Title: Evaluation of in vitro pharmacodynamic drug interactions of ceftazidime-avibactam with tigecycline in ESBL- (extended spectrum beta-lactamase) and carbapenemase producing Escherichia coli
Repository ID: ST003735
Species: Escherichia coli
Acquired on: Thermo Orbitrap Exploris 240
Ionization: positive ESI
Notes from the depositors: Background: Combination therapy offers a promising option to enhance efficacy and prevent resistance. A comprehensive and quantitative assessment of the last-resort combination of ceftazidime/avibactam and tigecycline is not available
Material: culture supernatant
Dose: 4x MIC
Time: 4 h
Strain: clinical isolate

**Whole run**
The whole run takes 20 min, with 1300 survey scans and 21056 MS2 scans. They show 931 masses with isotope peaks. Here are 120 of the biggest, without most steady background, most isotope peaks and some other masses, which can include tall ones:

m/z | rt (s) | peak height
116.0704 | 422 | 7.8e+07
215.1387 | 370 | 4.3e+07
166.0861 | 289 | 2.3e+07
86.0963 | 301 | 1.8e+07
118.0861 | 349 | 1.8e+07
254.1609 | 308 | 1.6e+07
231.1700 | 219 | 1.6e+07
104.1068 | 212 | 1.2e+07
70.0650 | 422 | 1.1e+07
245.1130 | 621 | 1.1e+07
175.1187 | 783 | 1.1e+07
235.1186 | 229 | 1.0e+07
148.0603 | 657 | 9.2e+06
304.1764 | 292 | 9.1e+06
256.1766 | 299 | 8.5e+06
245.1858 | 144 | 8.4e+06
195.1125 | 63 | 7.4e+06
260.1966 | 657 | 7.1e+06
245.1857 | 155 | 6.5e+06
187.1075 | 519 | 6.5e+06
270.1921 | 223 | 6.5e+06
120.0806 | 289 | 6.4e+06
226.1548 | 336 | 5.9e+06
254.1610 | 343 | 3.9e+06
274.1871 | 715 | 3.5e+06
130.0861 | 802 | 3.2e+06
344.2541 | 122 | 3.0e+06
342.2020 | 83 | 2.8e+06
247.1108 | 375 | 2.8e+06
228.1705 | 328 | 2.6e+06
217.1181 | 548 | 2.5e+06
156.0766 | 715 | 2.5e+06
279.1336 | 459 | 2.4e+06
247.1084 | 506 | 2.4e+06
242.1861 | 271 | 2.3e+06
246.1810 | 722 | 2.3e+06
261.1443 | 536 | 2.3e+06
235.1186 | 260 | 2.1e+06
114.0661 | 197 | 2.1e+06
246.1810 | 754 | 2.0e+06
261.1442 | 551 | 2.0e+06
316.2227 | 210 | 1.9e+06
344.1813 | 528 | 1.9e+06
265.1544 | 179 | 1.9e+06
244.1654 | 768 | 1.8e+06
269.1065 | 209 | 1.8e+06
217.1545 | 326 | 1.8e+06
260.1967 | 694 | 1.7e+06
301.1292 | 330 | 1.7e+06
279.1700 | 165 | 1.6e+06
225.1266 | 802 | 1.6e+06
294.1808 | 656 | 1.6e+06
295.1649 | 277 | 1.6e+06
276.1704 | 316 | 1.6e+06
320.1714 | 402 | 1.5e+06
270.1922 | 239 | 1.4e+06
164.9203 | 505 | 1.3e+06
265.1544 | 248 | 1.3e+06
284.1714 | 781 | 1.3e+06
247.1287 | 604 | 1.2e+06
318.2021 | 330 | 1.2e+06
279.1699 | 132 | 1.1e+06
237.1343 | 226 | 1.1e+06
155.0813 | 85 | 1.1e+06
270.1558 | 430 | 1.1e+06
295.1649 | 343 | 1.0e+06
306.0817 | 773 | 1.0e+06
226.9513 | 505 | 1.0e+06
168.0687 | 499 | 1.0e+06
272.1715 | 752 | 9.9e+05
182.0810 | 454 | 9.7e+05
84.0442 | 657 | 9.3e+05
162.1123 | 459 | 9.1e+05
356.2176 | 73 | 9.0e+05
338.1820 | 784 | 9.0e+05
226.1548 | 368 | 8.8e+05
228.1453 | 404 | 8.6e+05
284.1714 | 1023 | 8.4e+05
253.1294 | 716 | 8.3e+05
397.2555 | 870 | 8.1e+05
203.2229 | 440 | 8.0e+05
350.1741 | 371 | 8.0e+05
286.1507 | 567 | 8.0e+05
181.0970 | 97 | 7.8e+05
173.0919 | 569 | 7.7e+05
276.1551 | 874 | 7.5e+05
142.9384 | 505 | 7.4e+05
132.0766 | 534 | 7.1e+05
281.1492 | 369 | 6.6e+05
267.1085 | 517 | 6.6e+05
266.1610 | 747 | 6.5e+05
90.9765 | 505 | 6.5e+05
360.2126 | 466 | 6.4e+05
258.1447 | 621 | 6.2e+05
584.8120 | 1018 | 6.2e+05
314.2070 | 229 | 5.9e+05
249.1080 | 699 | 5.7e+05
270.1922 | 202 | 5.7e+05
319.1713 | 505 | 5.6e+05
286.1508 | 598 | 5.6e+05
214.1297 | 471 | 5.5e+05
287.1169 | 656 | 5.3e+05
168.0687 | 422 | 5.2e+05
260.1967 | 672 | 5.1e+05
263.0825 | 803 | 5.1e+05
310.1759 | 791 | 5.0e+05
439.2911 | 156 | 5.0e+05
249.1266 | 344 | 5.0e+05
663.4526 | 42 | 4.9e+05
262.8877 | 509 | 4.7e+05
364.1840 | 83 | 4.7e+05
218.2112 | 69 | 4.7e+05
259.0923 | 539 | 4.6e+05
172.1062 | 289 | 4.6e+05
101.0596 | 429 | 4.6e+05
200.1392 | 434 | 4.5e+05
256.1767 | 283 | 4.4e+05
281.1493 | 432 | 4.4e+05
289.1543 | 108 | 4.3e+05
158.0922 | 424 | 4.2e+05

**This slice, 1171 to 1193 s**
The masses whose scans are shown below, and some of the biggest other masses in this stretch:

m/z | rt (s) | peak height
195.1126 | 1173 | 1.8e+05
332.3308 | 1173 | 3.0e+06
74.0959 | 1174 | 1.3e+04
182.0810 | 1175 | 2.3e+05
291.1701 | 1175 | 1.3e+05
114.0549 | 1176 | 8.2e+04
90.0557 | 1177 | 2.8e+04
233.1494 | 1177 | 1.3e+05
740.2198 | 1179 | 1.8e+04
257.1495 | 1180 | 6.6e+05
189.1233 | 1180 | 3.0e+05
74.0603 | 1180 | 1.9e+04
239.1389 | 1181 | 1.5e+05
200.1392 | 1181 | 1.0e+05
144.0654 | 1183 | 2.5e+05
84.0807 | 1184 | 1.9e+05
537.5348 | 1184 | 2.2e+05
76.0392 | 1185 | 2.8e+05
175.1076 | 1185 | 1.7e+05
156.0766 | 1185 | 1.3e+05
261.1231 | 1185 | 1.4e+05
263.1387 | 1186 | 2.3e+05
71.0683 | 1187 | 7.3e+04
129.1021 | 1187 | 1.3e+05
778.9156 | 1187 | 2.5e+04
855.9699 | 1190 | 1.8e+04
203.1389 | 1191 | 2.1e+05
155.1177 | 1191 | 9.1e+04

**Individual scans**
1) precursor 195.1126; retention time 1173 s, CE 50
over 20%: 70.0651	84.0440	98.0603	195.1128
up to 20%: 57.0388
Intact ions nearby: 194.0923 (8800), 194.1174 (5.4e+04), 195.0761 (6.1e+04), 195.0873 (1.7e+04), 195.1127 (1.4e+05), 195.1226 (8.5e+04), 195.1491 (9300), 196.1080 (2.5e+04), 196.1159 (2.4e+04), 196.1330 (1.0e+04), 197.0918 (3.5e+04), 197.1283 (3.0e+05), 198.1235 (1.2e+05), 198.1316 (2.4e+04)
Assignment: Composition C10H15N2O2+; not identified further.

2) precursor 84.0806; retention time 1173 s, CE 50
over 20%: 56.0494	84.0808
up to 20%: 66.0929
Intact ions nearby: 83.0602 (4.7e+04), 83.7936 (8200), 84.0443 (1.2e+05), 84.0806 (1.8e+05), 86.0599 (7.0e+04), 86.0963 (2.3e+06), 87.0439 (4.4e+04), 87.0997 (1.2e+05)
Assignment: Composition C5H10N+; not identified further.

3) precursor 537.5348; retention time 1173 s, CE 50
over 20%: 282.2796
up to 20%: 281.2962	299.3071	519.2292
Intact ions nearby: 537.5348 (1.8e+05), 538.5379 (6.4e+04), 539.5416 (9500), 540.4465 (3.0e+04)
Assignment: C34H69N2O2+; most likely C34H68N2O2 as [M+H]+. No structure assigned. Likely class: Fatty Acyls.
Candidates for C34H68N2O2 [M+H]+, with the chance of each: N-[2-(hexadecanoylamino)ethyl]hexadecanamide, CCCCCCCCCCCCCCCC(=O)NCCNC(=O)CCCCCCCCCCCCCCC (56%); 2-hexyl-N-[2-(2-hexyldecanoylamino)ethyl]decanamide, CCCCCCCCC(CCCCCC)C(=O)NCCNC(=O)C(CCCCCC)CCCCCCCC (4%); none of these (40%)

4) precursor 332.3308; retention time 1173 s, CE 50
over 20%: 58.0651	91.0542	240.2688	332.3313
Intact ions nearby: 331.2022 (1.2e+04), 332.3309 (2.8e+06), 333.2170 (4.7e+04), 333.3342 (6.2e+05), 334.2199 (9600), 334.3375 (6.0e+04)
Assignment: [M]+ of C23H42N: Benzyl-dimethyl-tetradecylammonium, CCCCCCCCCCCCCC[N+](C)(C)Cc1ccccc1, or an isomer much like it. Likely class: Benzene and substituted derivatives.

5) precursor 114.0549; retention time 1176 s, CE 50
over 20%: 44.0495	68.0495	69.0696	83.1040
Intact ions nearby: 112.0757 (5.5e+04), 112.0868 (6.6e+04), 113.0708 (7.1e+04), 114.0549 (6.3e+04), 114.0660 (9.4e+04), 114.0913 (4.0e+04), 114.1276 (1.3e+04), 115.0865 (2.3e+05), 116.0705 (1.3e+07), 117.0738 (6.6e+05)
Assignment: Composition C5H8NO2+; not identified further.
Candidates, with the chance of each: 1-Pyrroline-5-carboxylic acid, O=C(O)C1CCC=N1 as [M+H]+ (15%); 4-hydroxyproline, O=C(O)C1CC(O)CN1 as [M+H-H2O]+ (5%); Propargylglycine, C#CCC(N)C(=O)O as [M+H]+ (3%); Acetic acid, 2-(prop-2-ynylamino)-, C#CCNCC(=O)O as [M+H]+ (3%); none of these (74%)

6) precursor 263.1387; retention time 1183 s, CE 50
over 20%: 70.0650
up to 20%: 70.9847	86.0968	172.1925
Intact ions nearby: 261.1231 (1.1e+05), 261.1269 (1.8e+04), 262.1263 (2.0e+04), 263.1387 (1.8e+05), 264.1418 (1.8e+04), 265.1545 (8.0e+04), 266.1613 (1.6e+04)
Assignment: C14H19N2O3+; most likely C14H18N2O3 as [M+H]+. No structure assigned. A better scan would help confirm this.
Candidates for C14H18N2O3 [M+H]+, with the chance of each: Prolylyphenylalanine, O=C(O)C(Cc1ccccc1)NC(=O)C1CCCN1 (10%); none of these (90%)

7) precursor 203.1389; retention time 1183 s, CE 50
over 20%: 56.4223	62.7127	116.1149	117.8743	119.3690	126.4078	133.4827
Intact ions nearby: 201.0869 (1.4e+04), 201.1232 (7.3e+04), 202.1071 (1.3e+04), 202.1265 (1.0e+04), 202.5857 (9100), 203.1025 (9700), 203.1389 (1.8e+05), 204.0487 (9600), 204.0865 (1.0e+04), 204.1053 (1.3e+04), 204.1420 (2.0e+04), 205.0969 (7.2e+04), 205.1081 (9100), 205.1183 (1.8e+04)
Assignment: Composition C9H19N2O3+; not identified further. A better scan would help confirm this. Much of the strong signal is not assigned to this ion.

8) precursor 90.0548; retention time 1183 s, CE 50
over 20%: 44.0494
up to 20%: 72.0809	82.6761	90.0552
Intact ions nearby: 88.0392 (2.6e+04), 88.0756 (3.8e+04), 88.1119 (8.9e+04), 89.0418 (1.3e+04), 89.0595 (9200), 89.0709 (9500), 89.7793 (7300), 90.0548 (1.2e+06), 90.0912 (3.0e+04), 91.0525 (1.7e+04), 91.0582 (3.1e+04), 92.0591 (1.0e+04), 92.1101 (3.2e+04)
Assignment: Mass differences fit CH2O2 to 44.0494. [M+H]+ of C3H7NO2; best candidate, uncertain: Alanine, CC(N)C(=O)O. Likely class: Carboxylic acids and derivatives.
Candidates for C3H7NO2 [M+H]+, with the chance of each: Alanine, CC(N)C(=O)O (51%); Sarcosine, CNCC(=O)O (13%); none of these (36%)

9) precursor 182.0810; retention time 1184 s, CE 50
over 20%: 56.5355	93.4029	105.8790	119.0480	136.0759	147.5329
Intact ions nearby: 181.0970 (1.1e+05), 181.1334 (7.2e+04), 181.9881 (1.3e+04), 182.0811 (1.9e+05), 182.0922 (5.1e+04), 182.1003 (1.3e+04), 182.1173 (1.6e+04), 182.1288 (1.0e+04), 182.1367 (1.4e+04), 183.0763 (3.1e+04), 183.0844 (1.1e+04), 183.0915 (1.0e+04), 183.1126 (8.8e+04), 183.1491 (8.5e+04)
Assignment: Mass differences fit CH2O2 to 136.0759. C9H12NO3+; most likely C9H11NO3 as [M+H]+. No structure assigned. Much of the strong signal is not assigned to this ion.

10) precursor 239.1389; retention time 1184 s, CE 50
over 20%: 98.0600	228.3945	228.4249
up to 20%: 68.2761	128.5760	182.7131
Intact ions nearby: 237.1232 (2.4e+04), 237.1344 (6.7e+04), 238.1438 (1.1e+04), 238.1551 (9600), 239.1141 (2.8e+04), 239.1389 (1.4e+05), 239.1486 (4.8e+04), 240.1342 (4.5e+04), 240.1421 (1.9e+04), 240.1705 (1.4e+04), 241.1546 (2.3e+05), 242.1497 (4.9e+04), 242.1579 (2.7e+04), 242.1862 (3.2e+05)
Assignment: Composition C12H19N2O3+; not identified further. A better scan would help confirm this. Much of the strong signal is not assigned to this ion.

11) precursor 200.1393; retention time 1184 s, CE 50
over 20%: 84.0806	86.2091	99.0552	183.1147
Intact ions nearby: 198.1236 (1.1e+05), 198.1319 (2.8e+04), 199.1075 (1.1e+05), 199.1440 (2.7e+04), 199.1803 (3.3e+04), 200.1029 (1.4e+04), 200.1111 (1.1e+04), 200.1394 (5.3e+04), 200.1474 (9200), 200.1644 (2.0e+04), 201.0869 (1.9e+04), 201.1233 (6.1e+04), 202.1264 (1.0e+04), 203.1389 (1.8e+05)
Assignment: Composition C9H18N3O2+; not identified further. The spectrum may be mixed.
Candidates for C9H17N3O2 [M+H]+, with the chance of each: 3-(4-aminobutyl)-6-methylpiperazine-2,5-dione, CC1NC(=O)C(CCCCN)NC1=O (15%); none of these (85%)

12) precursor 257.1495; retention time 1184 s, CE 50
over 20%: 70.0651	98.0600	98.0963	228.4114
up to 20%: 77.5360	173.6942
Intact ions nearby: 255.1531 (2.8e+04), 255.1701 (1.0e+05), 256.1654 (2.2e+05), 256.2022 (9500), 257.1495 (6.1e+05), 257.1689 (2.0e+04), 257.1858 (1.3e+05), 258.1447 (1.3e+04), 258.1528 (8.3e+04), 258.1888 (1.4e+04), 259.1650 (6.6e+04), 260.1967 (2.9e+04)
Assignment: Composition C12H21N2O4+; not identified further.

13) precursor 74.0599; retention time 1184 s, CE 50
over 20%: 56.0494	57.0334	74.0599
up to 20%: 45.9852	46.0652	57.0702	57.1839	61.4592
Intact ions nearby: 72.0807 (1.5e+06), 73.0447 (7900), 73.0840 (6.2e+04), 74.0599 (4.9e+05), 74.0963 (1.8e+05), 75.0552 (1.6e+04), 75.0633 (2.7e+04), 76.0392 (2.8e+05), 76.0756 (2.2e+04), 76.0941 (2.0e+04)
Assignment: Mass differences fit NH3 to 57.0334, H2O to 56.0494, CO to 46.0652. C3H8NO+; most likely C3H7NO as [M+H]+. No structure assigned.
Candidates for C3H7NO [M+H]+, with the chance of each: Aminoacetone, CC(=O)CN (39%); Propanamide, CCC(N)=O (9%); 2-aminoprop-2-en-1-ol, C=C(N)CO (3%); none of these (49%)

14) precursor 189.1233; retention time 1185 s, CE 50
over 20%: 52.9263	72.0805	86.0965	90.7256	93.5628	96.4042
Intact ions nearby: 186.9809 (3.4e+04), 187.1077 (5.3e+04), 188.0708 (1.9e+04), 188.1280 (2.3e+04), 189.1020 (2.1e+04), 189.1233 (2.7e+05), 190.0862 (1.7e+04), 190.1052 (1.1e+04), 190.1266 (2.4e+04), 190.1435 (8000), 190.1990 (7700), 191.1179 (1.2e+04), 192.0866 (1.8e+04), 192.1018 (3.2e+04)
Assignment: Composition C8H17N2O3+; not identified further. Much of the strong signal is not assigned to this ion.

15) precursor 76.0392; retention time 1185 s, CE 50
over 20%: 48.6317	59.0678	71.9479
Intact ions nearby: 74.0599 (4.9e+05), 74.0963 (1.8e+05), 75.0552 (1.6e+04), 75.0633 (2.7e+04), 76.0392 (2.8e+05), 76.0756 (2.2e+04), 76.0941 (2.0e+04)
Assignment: Composition C2H6NO2+; not identified further. A better scan would help confirm this. Much of the strong signal is not assigned to this ion.

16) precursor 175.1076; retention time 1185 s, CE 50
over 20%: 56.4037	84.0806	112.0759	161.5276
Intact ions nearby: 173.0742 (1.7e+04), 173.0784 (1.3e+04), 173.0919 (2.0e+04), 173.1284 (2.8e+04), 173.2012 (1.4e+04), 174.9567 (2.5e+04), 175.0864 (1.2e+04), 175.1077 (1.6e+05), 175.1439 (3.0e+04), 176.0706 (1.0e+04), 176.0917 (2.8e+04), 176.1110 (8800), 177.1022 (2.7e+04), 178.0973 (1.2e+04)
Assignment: Composition C7H15N2O3+; not identified further. Likely class: Carboxylic acids and derivatives.
Candidates for C7H14N2O3 [M+H]+, with the chance of each: N-epsilon-Formyl-L-lysine, NC(CCCCNC=O)C(=O)O (12%); none of these (88%)

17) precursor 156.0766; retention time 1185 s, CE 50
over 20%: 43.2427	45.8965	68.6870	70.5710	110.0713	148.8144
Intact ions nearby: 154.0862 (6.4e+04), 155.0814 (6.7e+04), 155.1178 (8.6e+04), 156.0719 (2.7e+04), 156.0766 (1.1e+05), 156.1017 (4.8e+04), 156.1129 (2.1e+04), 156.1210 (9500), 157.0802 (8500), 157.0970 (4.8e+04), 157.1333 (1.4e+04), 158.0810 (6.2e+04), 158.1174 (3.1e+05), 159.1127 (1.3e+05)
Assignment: Mass differences fit CH2O2 to 110.0713. Composition C6H10N3O2+; not identified further. A better scan would help confirm this. Much of the strong signal is not assigned to this ion.

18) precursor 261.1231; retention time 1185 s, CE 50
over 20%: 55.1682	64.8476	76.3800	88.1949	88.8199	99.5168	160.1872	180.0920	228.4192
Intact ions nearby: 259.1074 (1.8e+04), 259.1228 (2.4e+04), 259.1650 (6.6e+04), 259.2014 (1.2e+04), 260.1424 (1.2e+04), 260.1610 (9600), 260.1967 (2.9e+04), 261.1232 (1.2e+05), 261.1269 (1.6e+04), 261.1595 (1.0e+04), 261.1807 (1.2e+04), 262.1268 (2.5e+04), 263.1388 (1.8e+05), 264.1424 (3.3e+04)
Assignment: Composition C14H17N2O3+; not identified further. A better scan would help confirm this. Much of the strong signal is not assigned to this ion.

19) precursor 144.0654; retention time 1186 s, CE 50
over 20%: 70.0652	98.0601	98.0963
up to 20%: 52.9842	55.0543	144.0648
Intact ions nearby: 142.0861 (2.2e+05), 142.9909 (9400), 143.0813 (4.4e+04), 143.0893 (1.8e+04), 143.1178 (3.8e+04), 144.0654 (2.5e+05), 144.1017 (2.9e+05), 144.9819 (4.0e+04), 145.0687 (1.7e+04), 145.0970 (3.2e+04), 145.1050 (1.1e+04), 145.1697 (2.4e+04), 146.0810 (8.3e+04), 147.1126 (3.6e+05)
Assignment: Mass differences fit CH2O2 to 98.0601, C2H2O3 to 70.0652. C6H10NO3+; most likely C6H9NO3 as [M+H]+. No structure assigned. The spectrum may be mixed.

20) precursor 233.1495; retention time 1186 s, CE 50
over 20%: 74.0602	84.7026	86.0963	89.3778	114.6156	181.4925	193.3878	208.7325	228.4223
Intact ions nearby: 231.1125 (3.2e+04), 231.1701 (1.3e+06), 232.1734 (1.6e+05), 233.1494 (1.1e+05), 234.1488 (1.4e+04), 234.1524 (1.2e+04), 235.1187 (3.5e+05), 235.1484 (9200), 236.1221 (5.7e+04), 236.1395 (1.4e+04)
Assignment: C10H21N2O4+; most likely C10H20N2O4 as [M+H]+. No structure assigned. Much of the strong signal is not assigned to this ion.

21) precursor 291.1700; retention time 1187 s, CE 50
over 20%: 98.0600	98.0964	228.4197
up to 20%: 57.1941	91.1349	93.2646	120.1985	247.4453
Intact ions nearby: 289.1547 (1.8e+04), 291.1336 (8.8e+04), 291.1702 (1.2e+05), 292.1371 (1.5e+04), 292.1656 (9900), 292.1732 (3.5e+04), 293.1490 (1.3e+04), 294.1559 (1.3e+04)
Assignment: C16H23N2O3+; most likely C16H22N2O3 as [M+H]+. No structure assigned. Likely class: Benzene and substituted derivatives.
Candidates for C16H22N2O3 [M+H]+, with the chance of each: ethyl piperidinoacetylaminobenzoate, CCOC(=O)c1ccc(NC(=O)CN2CCCCC2)cc1 (38%); none of these (62%)

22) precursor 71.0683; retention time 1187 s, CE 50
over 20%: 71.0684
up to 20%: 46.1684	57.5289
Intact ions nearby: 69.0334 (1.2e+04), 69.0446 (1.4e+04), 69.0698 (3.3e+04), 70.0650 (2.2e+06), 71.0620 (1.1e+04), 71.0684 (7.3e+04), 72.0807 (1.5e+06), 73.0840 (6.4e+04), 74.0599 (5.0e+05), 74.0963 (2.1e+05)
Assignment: Composition C4H8N+; not identified further. The selected precursor is its M+1 isotope peak.

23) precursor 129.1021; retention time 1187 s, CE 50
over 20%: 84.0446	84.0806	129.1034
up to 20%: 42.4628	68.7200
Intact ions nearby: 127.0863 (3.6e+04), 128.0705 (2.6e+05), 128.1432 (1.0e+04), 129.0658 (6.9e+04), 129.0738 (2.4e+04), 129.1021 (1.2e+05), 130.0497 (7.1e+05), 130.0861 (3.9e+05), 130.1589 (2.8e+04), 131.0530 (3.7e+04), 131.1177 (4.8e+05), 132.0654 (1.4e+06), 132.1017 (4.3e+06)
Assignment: Mass differences fit CH3NO to 84.0806, C2H7N to 84.0446. C6H13N2O+; most likely C6H12N2O as [M+H]+. No structure assigned.

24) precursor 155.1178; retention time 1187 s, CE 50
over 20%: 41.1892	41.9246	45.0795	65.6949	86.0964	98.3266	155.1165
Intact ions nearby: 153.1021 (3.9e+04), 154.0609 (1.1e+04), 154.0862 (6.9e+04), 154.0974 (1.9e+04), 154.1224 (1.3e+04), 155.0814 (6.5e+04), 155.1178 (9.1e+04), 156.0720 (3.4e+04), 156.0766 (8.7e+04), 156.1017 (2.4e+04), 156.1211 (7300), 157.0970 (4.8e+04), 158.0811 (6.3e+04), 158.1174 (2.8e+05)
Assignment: Composition C8H15N2O+; not identified further. A better scan would help confirm this. Much of the strong signal is not assigned to this ion.

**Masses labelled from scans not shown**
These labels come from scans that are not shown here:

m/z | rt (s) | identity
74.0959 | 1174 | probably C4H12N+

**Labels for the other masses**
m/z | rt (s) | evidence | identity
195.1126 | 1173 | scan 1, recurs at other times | C10H15N2O2+ (perhaps background, or a peak's tail)
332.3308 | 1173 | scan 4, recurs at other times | Benzyl-dimethyl-tetradecylammonium or an isomer, C23H42N [M]+, usually a lab contaminant (perhaps background, or a peak's tail)
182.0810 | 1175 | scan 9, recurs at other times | probably C9H11NO3 [M+H]+ (the spectrum may be mixed) (perhaps background, or a peak's tail)
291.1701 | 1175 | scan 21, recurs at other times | probably C16H22N2O3 [M+H]+ (perhaps background, or a peak's tail)
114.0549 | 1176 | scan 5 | C5H8NO2+
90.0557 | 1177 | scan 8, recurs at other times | tentatively Alanine, C3H7NO2 [M+H]+ (perhaps background, or a peak's tail)
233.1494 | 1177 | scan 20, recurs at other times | probably C10H20N2O4 [M+H]+ (the spectrum may be mixed) (perhaps background, or a peak's tail)
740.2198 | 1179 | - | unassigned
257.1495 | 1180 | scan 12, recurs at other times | C12H21N2O4+ (perhaps background, or a peak's tail)
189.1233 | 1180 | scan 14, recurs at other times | probably C8H17N2O3+ (the spectrum may be mixed) (perhaps background, or a peak's tail)
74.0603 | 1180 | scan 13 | probably C3H7NO [M+H]+
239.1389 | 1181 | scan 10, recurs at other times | probably C12H19N2O3+ (the spectrum may be mixed) (perhaps background, or a peak's tail)
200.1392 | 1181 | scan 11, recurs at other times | C9H18N3O2+ (the spectrum may be mixed) (perhaps background, or a peak's tail)
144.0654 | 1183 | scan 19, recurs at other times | probably C6H9NO3 [M+H]+ (the spectrum may be mixed) (perhaps background, or a peak's tail)
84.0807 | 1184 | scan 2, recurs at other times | C5H10N+ (perhaps background, or a peak's tail)
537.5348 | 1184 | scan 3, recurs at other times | probably C34H68N2O2 [M+H]+ (perhaps background, or a peak's tail)
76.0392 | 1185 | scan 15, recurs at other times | probably C2H6NO2+ (the spectrum may be mixed) (perhaps background, or a peak's tail)
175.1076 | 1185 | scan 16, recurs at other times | C7H15N2O3+ (perhaps background, or a peak's tail)
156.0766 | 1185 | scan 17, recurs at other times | probably C6H10N3O2+ (the spectrum may be mixed) (perhaps background, or a peak's tail)
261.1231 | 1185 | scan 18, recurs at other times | probably C14H17N2O3+ (the spectrum may be mixed) (perhaps background, or a peak's tail)
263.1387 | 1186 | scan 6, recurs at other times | probably C14H18N2O3 [M+H]+ (perhaps background, or a peak's tail)
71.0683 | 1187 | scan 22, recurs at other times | perhaps an isotope peak of C4H8N+ (perhaps background, or a peak's tail)
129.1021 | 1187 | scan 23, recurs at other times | probably C6H12N2O [M+H]+ (perhaps background, or a peak's tail)
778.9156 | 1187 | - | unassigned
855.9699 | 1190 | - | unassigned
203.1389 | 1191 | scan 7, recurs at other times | probably C9H19N2O3+ (the spectrum may be mixed) (perhaps background, or a peak's tail)
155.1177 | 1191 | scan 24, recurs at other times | probably C8H15N2O+ (the spectrum may be mixed) (perhaps background, or a peak's tail)